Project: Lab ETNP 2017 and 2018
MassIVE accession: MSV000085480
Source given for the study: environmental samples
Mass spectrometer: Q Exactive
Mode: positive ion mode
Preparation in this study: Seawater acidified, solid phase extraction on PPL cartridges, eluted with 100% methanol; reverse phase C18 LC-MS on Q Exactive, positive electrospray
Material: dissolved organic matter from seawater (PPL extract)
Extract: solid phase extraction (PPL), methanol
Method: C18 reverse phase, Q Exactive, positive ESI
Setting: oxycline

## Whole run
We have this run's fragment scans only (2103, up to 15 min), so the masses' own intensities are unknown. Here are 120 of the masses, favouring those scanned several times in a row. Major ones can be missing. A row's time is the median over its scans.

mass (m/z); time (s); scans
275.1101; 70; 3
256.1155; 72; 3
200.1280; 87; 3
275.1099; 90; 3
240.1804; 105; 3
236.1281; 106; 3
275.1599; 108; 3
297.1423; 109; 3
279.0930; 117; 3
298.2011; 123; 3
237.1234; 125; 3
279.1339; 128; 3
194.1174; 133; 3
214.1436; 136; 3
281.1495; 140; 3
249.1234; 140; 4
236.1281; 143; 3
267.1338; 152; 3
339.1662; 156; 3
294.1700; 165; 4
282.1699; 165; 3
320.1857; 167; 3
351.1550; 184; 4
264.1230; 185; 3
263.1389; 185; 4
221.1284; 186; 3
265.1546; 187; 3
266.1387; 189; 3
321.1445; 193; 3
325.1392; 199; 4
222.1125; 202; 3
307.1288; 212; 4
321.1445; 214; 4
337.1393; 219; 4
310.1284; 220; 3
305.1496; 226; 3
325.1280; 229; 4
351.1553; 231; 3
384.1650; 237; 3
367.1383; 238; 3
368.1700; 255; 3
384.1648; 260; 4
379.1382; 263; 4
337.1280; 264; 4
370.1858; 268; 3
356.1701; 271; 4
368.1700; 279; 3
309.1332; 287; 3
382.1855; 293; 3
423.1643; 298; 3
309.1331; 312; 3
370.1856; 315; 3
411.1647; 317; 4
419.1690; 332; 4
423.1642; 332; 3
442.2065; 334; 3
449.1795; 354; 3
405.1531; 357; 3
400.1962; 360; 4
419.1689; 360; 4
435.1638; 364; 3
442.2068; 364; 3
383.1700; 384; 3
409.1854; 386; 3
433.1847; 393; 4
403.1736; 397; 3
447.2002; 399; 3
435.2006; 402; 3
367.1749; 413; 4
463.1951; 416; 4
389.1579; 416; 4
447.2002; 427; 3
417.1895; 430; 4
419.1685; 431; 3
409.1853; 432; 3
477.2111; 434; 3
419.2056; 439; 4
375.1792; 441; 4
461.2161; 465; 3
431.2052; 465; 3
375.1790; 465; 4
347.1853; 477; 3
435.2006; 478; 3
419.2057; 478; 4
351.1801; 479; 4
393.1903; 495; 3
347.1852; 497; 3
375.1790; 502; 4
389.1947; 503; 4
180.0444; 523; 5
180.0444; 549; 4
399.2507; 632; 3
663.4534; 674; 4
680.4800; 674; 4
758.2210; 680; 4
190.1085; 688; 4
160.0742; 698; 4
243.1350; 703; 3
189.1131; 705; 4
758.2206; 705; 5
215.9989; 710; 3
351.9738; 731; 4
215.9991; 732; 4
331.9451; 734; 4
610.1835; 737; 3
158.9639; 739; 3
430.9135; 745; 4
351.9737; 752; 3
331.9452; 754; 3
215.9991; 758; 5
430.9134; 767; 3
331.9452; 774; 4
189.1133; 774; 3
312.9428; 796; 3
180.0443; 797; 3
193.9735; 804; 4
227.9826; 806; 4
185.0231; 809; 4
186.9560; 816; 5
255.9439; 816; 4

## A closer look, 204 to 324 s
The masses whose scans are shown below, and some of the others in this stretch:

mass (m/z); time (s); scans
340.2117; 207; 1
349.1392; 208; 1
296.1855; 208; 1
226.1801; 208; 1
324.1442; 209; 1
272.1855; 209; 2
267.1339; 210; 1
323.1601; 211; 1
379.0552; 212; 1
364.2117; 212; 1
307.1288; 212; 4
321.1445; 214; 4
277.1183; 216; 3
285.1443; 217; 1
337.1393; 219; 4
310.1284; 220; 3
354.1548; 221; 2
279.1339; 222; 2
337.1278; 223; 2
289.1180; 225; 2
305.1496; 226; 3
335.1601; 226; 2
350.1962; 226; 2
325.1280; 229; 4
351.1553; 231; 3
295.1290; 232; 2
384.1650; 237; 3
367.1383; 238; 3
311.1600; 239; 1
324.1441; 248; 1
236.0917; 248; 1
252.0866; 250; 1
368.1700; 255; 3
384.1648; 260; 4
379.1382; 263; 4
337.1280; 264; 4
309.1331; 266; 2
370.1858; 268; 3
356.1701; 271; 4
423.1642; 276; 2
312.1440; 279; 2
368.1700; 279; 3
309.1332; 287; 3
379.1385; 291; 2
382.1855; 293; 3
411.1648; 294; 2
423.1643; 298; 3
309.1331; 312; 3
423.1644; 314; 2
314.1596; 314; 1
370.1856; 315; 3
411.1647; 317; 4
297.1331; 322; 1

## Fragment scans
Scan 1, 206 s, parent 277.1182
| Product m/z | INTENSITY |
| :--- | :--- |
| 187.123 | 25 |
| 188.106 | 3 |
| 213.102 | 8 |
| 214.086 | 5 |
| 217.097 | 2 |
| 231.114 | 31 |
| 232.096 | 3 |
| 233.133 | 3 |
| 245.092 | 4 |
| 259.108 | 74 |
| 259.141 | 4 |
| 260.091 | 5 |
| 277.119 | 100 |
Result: Composition C14H17N2O4+; not identified further. Estimated probability 1.00.

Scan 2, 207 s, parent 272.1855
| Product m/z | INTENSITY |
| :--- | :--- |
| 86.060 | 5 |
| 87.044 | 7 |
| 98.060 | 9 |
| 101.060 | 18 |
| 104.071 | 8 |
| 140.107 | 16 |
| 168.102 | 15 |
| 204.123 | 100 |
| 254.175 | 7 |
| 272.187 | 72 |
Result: Fragments: 204.123 C9H18NO4+, 101.060 C5H9O2+. Best ion formula, uncertain: C14H26NO4+. Estimated probability 0.80.

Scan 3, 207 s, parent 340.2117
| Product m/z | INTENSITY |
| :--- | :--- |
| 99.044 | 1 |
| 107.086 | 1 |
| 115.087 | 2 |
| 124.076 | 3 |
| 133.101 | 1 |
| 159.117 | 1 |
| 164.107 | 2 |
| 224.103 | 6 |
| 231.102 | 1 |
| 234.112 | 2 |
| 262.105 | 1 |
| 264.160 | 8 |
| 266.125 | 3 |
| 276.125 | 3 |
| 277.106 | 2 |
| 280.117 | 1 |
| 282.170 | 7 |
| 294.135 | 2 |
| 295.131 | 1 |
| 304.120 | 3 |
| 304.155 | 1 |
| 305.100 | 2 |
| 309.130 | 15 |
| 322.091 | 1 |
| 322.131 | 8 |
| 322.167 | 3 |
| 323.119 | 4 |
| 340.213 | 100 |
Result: Best ion formula, uncertain: C18H30NO5+. Another ion of the same compound would help confirm this.

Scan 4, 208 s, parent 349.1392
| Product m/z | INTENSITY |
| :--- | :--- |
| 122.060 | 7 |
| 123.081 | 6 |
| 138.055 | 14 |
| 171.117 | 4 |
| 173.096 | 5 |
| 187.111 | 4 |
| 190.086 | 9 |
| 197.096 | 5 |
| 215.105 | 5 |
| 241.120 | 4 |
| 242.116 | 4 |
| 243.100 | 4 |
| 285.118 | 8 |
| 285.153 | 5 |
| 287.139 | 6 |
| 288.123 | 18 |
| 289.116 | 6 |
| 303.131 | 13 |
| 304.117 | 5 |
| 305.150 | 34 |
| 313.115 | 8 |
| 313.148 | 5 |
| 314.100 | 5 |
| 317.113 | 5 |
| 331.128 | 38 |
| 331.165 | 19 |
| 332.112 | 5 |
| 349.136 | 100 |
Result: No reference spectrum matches. No confident formula. Mass differences fit NH3 to 332.112, H2O to 331.128, CH4O to 317.113, CO2 to 305.150. Low-mass fragments fit 171.117 C13H15+, 138.055 C7H8NO2+, 123.081 C8H11O+, 122.060 C7H8NO+.

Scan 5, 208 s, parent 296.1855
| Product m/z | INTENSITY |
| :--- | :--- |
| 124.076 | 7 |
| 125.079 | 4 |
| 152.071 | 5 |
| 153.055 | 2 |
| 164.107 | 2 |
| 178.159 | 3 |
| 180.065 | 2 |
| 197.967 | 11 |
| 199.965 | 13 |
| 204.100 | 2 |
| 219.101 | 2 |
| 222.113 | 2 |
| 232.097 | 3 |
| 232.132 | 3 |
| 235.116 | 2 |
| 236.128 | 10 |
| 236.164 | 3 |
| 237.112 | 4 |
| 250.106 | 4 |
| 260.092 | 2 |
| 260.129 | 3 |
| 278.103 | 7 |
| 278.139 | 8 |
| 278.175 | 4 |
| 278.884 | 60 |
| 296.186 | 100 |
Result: Composition C16H26NO4+; not identified further. Another ion of the same compound would help confirm this.

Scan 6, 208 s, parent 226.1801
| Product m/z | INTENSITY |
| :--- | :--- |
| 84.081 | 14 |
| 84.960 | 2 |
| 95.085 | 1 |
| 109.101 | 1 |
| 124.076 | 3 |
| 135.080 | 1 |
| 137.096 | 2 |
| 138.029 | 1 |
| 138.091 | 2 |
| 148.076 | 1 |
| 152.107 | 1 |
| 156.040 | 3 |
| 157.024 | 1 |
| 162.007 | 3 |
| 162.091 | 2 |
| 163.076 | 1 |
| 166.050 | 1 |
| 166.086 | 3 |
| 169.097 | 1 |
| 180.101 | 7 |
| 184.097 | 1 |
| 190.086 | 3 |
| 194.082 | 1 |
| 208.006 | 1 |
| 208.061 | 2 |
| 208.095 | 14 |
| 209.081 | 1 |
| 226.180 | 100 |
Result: Best ion formula, uncertain: C13H24NO2+. This spectrum alone may not be enough to confirm it.

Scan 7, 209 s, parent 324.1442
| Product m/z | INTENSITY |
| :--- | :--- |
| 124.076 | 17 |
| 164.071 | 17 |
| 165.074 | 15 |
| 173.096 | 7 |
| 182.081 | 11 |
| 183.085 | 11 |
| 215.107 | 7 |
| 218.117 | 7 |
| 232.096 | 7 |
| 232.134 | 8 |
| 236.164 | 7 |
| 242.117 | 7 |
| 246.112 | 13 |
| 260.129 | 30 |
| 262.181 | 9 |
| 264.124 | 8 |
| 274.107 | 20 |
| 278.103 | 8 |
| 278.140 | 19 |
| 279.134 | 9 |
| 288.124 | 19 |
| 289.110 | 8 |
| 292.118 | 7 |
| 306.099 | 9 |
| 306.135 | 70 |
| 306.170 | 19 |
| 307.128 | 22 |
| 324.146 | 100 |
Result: Assigned ions: 306.135 C16H20NO5+, 274.107 C15H16NO4+, 260.129 C15H18NO3+. Composition C16H22NO6+; not identified further. Estimated probability 0.97.

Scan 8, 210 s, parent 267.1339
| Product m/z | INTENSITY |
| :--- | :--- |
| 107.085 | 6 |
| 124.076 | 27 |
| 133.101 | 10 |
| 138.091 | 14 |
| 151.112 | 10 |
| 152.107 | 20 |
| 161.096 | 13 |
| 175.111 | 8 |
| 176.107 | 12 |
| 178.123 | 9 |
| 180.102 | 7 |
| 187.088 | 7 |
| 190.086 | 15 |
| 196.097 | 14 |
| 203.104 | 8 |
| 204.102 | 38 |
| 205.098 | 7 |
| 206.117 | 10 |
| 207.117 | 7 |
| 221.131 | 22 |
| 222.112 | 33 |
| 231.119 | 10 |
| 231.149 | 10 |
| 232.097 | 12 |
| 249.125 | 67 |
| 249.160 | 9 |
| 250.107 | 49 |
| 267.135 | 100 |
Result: Composition C13H19N2O4+; not identified further. Estimated probability 0.98.

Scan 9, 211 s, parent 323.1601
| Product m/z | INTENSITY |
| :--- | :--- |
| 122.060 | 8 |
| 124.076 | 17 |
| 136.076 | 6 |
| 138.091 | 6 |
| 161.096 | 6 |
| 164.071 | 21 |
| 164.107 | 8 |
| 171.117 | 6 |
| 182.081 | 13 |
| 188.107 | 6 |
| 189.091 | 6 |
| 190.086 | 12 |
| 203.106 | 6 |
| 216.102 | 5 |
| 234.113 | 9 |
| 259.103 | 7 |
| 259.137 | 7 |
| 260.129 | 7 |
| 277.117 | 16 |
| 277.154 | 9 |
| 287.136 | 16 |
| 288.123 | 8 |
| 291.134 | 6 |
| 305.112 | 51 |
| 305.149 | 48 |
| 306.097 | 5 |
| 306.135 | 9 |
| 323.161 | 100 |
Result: Peaks explained: 305.149 C16H21N2O4+, 277.117 C14H17N2O4+, 164.071 C9H10NO2+, 124.076 C7H10NO+. Ion C16H23N2O5+, likely [M+H]+ of C16H22N2O5; structure open. Estimated probability 0.72.
Chance of each structure for C16H22N2O5 [M+H]+:
  CC1CCC2C3(CCN=N3)C(=O)OC3OC4(C)CCC1C32OO4 0.12
  other 0.88

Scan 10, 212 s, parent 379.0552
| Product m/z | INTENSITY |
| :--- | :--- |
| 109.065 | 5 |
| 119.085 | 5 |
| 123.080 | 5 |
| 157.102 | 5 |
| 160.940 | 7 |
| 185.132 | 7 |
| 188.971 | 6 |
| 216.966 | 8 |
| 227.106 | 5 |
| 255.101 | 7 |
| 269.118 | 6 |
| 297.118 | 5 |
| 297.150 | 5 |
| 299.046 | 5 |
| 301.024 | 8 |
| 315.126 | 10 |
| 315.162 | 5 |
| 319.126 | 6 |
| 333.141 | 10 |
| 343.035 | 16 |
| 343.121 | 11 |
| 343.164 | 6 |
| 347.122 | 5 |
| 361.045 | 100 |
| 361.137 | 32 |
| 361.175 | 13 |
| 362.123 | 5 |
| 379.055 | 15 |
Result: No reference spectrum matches. No confident formula. Mass differences fit H2O to 361.045, 2 H2O to 343.035. Low-mass fragments fit 123.080 C8H11O+, 109.065 C7H9O+.

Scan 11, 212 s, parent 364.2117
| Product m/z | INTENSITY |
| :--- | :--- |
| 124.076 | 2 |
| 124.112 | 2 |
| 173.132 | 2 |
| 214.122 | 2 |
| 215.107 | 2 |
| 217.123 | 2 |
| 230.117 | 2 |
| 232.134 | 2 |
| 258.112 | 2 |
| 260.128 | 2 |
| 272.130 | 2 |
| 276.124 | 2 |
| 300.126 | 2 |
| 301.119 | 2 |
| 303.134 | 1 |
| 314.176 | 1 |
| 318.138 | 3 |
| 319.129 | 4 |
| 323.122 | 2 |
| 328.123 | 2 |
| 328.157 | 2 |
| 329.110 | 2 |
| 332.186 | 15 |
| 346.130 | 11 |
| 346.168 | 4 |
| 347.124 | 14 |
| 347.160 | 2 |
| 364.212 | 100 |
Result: Best ion formula, uncertain: C20H30NO5+.

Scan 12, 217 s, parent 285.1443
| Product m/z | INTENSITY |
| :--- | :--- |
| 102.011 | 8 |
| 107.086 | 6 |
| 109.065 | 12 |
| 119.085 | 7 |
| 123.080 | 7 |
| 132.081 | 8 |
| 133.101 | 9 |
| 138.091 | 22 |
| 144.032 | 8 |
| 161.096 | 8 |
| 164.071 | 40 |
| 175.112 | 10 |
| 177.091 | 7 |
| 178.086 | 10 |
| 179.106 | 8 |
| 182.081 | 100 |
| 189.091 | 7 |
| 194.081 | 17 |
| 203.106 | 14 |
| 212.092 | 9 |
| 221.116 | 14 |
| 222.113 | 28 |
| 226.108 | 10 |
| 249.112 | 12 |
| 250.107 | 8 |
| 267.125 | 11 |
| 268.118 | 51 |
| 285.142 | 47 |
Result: Peaks explained: 268.118 C13H18NO5+, 182.081 C9H12NO3+, 164.071 C9H10NO2+. Composition C13H21N2O5+; not identified further. Estimated probability 1.00.

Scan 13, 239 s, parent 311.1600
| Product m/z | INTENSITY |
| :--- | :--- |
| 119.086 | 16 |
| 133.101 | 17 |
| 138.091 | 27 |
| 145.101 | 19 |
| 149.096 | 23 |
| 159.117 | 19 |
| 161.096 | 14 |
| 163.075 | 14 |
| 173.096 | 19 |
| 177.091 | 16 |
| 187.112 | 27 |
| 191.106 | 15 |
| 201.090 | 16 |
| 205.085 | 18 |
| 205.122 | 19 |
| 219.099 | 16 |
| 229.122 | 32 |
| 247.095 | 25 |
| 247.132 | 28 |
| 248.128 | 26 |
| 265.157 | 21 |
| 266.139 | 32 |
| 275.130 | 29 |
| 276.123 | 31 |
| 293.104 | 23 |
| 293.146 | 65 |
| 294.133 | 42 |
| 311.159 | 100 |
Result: Composition C15H23N2O5+; not identified further. Estimated probability 0.99.

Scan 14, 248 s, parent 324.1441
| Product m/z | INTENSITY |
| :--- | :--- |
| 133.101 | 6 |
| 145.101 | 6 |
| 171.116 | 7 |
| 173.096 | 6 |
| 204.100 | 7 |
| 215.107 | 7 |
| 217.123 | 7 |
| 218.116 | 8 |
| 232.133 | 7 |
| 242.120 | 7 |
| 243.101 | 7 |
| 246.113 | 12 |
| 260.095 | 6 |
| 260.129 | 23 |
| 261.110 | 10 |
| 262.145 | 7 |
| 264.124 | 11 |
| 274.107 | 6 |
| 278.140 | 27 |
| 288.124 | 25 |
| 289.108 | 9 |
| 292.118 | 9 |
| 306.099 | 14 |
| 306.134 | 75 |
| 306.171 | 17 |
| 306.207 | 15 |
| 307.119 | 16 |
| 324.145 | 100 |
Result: Composition C16H22NO6+; not identified further. Estimated probability 1.00.

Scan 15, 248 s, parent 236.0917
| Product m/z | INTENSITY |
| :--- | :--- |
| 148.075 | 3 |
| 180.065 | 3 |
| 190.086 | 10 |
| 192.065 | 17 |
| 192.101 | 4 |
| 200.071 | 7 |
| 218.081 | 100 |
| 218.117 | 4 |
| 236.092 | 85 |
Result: Peaks explained: 218.081 C12H12NO3+, 192.065 C10H10NO3+, 190.086 C11H12NO2+. Composition C12H14NO4+; not identified further. Estimated probability 1.00.

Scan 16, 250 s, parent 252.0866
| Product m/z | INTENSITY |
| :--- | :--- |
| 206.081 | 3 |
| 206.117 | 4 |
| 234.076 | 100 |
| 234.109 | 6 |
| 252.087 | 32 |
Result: Composition C12H14NO5+; not identified further. Estimated probability 1.00.

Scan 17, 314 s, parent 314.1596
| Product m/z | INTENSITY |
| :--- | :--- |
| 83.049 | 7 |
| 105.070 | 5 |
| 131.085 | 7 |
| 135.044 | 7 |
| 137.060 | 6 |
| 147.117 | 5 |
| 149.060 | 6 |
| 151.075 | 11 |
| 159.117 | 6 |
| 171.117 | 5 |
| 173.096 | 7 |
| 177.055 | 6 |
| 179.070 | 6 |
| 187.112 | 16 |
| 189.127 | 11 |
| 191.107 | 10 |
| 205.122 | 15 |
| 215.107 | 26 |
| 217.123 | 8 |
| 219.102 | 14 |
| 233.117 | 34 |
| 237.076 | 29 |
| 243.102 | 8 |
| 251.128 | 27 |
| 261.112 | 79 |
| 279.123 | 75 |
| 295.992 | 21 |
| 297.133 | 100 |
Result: Assigned ions: 297.133 C15H21O6+, 279.123 C15H19O5+, 261.112 C15H17O4+. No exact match. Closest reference: Ambrosic acid, C=C(C(=O)O)C1CC2(C)C(=O)CCC23OC1CC3C ([M+NH4]+ 282.1700), shifted by +31.9898 (+O2). So [M+NH4]+ of C15H20O6. The formula is firmer than the structure.

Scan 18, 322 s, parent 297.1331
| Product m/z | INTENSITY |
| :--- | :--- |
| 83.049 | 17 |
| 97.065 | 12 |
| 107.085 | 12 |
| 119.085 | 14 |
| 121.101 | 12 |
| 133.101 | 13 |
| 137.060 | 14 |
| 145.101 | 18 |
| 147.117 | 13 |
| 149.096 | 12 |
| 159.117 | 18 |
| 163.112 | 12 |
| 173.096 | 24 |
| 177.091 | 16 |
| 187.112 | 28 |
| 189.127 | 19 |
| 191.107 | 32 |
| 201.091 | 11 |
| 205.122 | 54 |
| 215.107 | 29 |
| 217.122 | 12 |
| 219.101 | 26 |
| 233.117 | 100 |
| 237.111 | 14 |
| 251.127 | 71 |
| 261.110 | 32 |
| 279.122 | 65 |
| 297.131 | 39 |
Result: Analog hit: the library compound | CC1C(=O)OC2C1CCC1(C)C(=O)C(=O)C(O)C(C)C21 | [M+H]+ | delta +15.9949 | +O. So [M+H]+ of C15H20O6. The formula is firmer than the structure.

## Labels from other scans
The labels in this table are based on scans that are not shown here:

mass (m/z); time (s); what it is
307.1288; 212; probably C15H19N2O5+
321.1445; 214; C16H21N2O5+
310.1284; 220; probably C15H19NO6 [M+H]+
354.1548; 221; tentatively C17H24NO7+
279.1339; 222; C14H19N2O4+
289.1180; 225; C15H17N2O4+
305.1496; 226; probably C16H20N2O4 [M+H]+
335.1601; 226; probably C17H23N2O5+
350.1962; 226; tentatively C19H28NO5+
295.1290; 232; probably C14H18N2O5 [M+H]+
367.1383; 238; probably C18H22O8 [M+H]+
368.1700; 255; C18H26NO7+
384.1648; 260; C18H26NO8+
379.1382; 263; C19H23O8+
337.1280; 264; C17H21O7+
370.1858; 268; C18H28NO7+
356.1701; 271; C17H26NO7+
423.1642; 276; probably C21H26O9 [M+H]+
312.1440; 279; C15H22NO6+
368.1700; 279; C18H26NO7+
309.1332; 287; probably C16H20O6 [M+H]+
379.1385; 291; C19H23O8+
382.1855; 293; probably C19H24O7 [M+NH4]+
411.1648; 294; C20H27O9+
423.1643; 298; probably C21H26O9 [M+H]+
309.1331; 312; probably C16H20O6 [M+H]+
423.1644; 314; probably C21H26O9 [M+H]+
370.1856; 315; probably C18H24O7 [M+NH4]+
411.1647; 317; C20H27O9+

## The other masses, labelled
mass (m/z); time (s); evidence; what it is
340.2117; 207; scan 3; tentatively C18H30NO5+
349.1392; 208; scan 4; unknown
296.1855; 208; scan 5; probably C16H26NO4+
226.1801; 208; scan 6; tentatively C13H24NO2+
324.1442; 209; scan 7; C16H22NO6+
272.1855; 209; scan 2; tentatively C14H26NO4+
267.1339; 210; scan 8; C13H19N2O4+
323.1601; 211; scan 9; probably C16H22N2O5 [M+H]+
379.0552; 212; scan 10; unknown
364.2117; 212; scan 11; tentatively C20H30NO5+
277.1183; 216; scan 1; C14H17N2O4+
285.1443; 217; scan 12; C13H21N2O5+
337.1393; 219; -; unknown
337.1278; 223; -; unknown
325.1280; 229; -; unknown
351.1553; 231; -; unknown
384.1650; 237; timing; probably [M+NH4]+ of the molecule that gives 367.1383 (C18H22O8)
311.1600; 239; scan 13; C15H23N2O5+
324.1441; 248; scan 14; C16H22NO6+
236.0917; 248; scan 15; C12H14NO4+
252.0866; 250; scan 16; C12H14NO5+
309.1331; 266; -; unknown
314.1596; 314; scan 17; probably C15H20O6 [M+NH4]+
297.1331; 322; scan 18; probably C15H20O6 [M+H]+

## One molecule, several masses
- At 238 s, 2 masses probably come from one molecule, C18H22O8: 367.1383 [M+H]+ and 384.1650 [M+NH4]+.